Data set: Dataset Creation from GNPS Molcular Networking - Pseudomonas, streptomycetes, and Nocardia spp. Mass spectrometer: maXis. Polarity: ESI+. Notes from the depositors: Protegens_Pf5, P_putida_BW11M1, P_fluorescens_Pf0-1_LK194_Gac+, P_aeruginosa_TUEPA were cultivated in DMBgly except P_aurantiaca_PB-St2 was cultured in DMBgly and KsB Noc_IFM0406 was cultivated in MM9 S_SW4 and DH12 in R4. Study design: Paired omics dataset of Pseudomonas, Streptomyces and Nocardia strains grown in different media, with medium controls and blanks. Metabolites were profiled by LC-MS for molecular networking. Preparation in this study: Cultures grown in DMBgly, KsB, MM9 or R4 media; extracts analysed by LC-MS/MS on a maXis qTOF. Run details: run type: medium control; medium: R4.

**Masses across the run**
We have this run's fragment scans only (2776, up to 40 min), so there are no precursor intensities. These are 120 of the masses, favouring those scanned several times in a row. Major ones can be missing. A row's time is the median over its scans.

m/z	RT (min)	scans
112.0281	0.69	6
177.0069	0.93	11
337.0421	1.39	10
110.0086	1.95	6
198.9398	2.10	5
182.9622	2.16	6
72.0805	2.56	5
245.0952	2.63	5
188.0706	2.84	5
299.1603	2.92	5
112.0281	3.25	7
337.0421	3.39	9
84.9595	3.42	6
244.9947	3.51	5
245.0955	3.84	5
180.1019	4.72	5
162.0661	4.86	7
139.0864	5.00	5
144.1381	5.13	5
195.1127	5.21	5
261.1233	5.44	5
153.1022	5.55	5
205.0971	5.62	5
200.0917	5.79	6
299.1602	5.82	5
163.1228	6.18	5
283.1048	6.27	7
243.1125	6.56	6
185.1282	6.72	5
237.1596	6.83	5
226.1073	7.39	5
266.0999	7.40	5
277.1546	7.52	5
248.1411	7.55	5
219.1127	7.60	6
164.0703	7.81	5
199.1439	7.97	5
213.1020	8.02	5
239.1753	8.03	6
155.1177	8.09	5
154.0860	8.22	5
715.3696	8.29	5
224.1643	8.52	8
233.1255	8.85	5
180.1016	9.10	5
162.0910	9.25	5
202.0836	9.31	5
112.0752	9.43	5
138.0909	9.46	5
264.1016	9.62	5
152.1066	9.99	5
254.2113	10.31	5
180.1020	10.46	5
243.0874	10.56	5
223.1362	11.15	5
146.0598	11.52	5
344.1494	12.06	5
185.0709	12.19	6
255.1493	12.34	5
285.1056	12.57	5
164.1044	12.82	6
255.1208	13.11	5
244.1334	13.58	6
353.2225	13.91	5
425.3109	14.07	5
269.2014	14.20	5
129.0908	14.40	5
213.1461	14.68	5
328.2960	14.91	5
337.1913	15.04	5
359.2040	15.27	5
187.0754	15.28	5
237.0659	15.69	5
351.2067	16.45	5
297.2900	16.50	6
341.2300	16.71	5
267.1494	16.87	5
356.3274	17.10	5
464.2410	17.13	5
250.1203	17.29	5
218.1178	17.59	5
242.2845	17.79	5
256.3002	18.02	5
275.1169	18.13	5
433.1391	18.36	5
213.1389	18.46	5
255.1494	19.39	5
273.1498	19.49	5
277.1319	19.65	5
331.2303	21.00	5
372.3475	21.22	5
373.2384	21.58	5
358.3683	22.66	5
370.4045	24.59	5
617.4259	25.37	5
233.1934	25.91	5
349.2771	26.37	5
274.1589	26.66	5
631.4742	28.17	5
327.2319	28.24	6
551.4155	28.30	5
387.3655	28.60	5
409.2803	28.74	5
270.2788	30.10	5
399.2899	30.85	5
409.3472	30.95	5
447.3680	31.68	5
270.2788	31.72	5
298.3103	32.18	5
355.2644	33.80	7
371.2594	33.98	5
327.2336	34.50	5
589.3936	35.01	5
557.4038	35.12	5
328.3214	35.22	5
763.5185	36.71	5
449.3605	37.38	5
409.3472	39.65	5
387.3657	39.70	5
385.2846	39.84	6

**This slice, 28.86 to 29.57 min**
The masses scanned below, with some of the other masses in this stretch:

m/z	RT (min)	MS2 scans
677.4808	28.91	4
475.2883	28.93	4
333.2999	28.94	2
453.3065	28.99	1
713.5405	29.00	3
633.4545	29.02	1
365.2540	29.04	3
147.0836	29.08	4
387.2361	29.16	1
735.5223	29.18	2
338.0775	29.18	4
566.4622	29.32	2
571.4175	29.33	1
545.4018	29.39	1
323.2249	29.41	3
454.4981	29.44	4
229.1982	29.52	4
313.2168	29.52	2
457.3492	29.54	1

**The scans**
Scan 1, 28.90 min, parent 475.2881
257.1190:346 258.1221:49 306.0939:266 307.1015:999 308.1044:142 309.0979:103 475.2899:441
Best ion formula, uncertain: C23H48NaO4S2+.
Assigned peaks: 307.1015 C11H24NaO4S2+; 475.2899 C23H48NaO4S2+ (precursor)

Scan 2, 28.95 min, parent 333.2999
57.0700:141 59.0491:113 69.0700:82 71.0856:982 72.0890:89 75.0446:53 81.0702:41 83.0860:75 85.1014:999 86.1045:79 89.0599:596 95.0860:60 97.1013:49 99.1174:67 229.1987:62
Tentatively 2-[2-(2-tridecoxyethoxy)ethoxy]ethanol, CCCCCCCCCCCCCOCCOCCOCCO or a related isomer (C19H40O4, [M+H]+). Likely class: Organooxygen compounds.
Assigned peaks: 57.0700 C4H9+; 59.0491 C3H7O+; 69.0700 C5H9+; 71.0856 C5H11+; 75.0446 C3H7O2+; 81.0702 C6H9+; 83.0860 C6H11+; 85.1014 C6H13+; 95.0860 C7H11+; 97.1013 C7H13+; 99.1174 C7H15+

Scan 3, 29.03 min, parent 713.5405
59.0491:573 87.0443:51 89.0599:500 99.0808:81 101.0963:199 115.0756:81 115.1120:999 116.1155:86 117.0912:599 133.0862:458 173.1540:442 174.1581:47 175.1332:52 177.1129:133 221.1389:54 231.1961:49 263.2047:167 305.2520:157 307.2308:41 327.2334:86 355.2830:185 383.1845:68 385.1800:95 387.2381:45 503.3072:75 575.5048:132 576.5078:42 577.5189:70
C37H77O12+; most likely C37H76O12 as [M+H]+. No structure assigned. Likely class: Organooxygen compounds.
Assigned peaks: 59.0491 C3H7O+; 87.0443 C4H7O2+; 89.0599 C4H9O2+; 99.0808 C6H11O+; 101.0963 C6H13O+; 115.0756 C6H11O2+; 115.1120 C7H15O+; 117.0912 C6H13O2+; 133.0862 C6H13O3+; 173.1540 C10H21O2+; 175.1332 C9H19O3+; 177.1129 C8H17O4+; 221.1389 C10H21O5+; 231.1961 C13H27O3+; 327.2334 C22H31O2+; 355.2830 C21H39O4+; 387.2381 C20H35O7+; 503.3072 C22H47O12+

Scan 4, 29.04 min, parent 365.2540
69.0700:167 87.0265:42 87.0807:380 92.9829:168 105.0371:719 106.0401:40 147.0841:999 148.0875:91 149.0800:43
By mass alone: 69.0700 C5H9+. Ranked ion formulas (unconfirmed): C19H41O2S2+ 0.36. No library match.

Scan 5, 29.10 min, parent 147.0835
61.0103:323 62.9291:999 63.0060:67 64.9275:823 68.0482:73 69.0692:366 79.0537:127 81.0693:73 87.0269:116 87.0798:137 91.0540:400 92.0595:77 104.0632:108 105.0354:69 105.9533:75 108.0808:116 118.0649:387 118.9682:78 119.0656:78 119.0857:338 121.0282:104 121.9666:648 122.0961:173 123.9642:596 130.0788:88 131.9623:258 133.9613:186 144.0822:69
Best ion formula, uncertain: C7H15OS+. Some main peaks are unassigned, so the spectrum may be mixed.

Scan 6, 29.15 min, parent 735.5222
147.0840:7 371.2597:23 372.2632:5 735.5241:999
C37H76NaO12+; most likely C37H76O12 as [M+Na]+. No structure assigned. This ion alone may not settle the call.
Assigned peaks: 371.2597 C24H35O3+; 735.5241 C37H76NaO12+ (precursor)

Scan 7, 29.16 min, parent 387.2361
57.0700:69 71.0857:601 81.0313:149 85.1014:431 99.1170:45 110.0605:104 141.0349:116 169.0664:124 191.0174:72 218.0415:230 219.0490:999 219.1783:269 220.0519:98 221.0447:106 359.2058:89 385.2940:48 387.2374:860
By mass alone: 110.0605 C6H8NO+, 85.1014 C6H13+, 71.0857 C5H11+, 57.0700 C4H9+. Formula: undetermined. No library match.

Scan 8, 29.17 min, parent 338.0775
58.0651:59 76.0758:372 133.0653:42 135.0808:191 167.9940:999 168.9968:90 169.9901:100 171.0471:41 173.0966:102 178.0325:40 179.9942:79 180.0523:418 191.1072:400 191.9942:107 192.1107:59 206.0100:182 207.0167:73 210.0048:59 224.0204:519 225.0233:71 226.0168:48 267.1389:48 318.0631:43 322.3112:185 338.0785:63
By mass alone: 76.0758 C3H10NO+, 58.0651 C3H8N+. Formula: undetermined. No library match.

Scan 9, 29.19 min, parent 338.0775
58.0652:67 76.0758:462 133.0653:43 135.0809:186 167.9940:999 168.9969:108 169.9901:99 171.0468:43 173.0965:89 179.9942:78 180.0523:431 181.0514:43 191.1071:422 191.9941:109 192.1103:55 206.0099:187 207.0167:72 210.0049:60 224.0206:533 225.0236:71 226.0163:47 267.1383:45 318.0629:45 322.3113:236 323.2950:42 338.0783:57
By mass alone: 76.0758 C3H10NO+, 58.0652 C3H8N+. Formula: undetermined. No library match.

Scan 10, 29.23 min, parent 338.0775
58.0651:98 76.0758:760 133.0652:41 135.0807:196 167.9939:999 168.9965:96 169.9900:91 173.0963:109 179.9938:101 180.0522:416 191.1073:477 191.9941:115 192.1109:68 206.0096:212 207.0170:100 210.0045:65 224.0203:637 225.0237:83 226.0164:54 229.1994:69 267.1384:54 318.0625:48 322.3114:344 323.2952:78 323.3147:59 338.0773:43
By mass alone: 76.0758 C3H10NO+, 58.0651 C3H8N+. Formula: undetermined. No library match.

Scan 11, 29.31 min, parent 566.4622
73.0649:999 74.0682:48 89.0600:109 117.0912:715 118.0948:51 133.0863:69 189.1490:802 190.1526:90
Precursor ion composition C30H64NO8+; no structure assigned.
Assigned peaks: 73.0649 C4H9O+; 117.0912 C6H13O2+; 189.1490 C10H21O3+

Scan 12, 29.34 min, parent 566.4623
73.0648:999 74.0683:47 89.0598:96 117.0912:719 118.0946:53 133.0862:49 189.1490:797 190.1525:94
Best ion formula, uncertain: C30H64NO8+. This spectrum alone may not be enough to confirm it.
Assigned peaks: 73.0648 C4H9O+; 117.0912 C6H13O2+; 189.1490 C10H21O3+

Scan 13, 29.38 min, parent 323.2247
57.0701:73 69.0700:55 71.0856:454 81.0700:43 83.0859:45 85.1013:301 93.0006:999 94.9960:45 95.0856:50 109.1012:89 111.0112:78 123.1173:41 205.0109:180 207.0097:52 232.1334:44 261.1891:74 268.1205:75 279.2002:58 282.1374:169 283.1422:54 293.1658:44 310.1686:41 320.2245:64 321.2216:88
C16H35O4S+; most likely C16H34O4S as [M+H]+. No structure assigned.
Candidates for C16H34O4S [M+H]+, with the chance of each: 2-(2-dodecylsulfonylethoxy)ethanol, CCCCCCCCCCCCS(=O)(=O)CCOCCO 39%; none of these 61%
Assigned peaks: 57.0701 C4H9+; 69.0700 C5H9+; 71.0856 C5H11+; 81.0700 C6H9+; 83.0859 C6H11+; 85.1013 C6H13+; 93.0006 C2H5O2S+; 94.9960 C5H3S+; 95.0856 C7H11+; 109.1012 C8H13+; 111.0112 C2H7O3S+; 123.1173 C9H15+; 261.1891 C14H29O2S+; 279.2002 C14H31O3S+

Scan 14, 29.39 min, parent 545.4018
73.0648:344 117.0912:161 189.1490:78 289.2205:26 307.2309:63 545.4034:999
Ranked ion formulas (unconfirmed): C34H57O3S+ 0.28. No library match.

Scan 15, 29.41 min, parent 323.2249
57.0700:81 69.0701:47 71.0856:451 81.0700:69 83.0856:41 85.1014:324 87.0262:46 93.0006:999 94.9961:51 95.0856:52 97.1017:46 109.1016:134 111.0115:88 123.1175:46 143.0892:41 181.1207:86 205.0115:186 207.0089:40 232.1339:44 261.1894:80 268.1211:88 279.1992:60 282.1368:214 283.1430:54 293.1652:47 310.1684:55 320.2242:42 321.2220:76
C16H35O4S+; most likely C16H34O4S as [M+H]+. No structure assigned.
Candidates for C16H34O4S [M+H]+, with the chance of each: 2-(2-dodecylsulfonylethoxy)ethanol, CCCCCCCCCCCCS(=O)(=O)CCOCCO 39%; none of these 61%
Assigned peaks: 57.0700 C4H9+; 69.0701 C5H9+; 71.0856 C5H11+; 81.0700 C6H9+; 83.0856 C6H11+; 85.1014 C6H13+; 87.0262 C4H7S+; 93.0006 C2H5O2S+; 94.9961 C5H3S+; 95.0856 C7H11+; 97.1017 C7H13+; 109.1016 C8H13+; 111.0115 C2H7O3S+; 123.1175 C9H15+; 143.0892 C8H15S+; 261.1894 C14H29O2S+; 279.1992 C14H31O3S+

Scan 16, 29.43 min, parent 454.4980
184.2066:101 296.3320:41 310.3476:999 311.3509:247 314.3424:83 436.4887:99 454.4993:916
C30H64NO+; most likely C30H63NO as [M+H]+. No structure assigned. Likely class: Organonitrogen compounds.
Candidates for C30H63NO [M+H]+, with the chance of each: N,N-didecyldecan-1-amine oxide, CCCCCCCCCC[N+]([O-])(CCCCCCCCCC)CCCCCCCCCC 10%; none of these 90%
Assigned peaks: 184.2066 C12H26N+; 296.3320 C20H42N+; 310.3476 C21H44N+; 314.3424 C20H44NO+; 436.4887 C30H62N+; 454.4993 C30H64NO+ (precursor)

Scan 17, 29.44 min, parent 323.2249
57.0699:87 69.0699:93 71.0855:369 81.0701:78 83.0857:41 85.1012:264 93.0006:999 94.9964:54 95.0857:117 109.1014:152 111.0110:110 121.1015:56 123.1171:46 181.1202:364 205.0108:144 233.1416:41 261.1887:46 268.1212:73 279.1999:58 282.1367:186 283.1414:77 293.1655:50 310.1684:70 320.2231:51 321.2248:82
C16H35O4S+; most likely C16H34O4S as [M+H]+. No structure assigned.
Candidates for C16H34O4S [M+H]+, with the chance of each: 2-(2-dodecylsulfonylethoxy)ethanol, CCCCCCCCCCCCS(=O)(=O)CCOCCO 39%; none of these 61%
Assigned peaks: 57.0699 C4H9+; 69.0699 C5H9+; 71.0855 C5H11+; 81.0701 C6H9+; 83.0857 C6H11+; 85.1012 C6H13+; 93.0006 C2H5O2S+; 95.0857 C7H11+; 109.1014 C8H13+; 111.0110 C2H7O3S+; 121.1015 C9H13+; 123.1171 C9H15+; 261.1887 C14H29O2S+; 279.1999 C14H31O3S+

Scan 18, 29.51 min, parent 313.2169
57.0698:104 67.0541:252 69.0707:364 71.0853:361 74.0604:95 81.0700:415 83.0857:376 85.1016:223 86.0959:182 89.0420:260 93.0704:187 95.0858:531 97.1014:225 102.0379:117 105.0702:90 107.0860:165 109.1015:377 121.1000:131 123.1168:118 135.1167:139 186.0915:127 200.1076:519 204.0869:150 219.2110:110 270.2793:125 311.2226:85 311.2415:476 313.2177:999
By mass alone: 135.1167 C10H15+, 123.1168 C9H15+, 109.1015 C8H13+, 107.0860 C8H11+, 105.0702 C8H9+, 97.1014 C7H13+, 95.0858 C7H11+, 93.0704 C7H9+, 86.0959 C5H12N+, 85.1016 C6H13+, 83.0857 C6H11+, 81.0700 C6H9+, 74.0604 C3H8NO+, 71.0853 C5H11+, 69.0707 C5H9+, 67.0541 C5H7+, 57.0698 C4H9+. Formula: undetermined. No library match.

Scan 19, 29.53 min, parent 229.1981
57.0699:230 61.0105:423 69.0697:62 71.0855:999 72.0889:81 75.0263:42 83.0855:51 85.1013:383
The ion is C14H29S+.
Candidates for C14H28S [M+H]+, with the chance of each: 1-ethenylsulfanyldodecane, C=CSCCCCCCCCCCCC 12%; none of these 88%
Assigned peaks: 57.0699 C4H9+; 61.0105 C2H5S+; 69.0697 C5H9+; 71.0855 C5H11+; 75.0263 C3H7S+; 83.0855 C6H11+; 85.1013 C6H13+

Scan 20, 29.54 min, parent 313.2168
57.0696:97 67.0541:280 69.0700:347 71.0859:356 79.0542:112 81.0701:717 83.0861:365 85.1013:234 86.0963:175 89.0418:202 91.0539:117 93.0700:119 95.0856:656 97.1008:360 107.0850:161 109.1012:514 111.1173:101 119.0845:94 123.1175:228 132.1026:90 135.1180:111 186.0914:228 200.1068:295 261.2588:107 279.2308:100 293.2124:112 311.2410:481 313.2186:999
Losses from the precursor: HF to 293.2124, H2S to 279.2308. By mass alone: 135.1180 C10H15+, 123.1175 C9H15+, 111.1173 C8H15+, 109.1012 C8H13+, 107.0850 C8H11+, 97.1008 C7H13+, 95.0856 C7H11+, 93.0700 C7H9+, 91.0539 C7H7+, 86.0963 C5H12N+, 85.1013 C6H13+, 83.0861 C6H11+, 81.0701 C6H9+, 79.0542 C6H7+, 71.0859 C5H11+, 69.0700 C5H9+, 67.0541 C5H7+, 57.0696 C4H9+. Formula: undetermined. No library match.

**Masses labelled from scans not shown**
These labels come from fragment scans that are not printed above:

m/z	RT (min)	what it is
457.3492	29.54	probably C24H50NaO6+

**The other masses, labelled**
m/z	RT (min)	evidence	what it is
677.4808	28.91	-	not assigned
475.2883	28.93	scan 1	tentatively C23H48NaO4S2+
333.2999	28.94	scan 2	tentatively 2-[2-(2-tridecoxyethoxy)ethoxy]ethanol or an isomer, C19H40O4 [M+H]+, usually a lab contaminant
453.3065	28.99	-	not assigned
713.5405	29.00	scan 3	probably C37H76O12 [M+H]+
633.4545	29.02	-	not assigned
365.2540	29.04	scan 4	not assigned
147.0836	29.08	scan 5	tentatively C7H15OS+ (the spectrum may be mixed)
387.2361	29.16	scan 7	not assigned
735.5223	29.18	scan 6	probably C37H76O12 [M+Na]+
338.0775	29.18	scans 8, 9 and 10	not assigned
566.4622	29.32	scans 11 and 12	C30H64NO8+
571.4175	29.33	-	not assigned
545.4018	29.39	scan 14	not assigned
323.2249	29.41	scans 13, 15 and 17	probably C16H34O4S [M+H]+
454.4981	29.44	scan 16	probably C30H63NO [M+H]+
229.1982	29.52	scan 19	C14H29S+
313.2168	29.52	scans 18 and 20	not assigned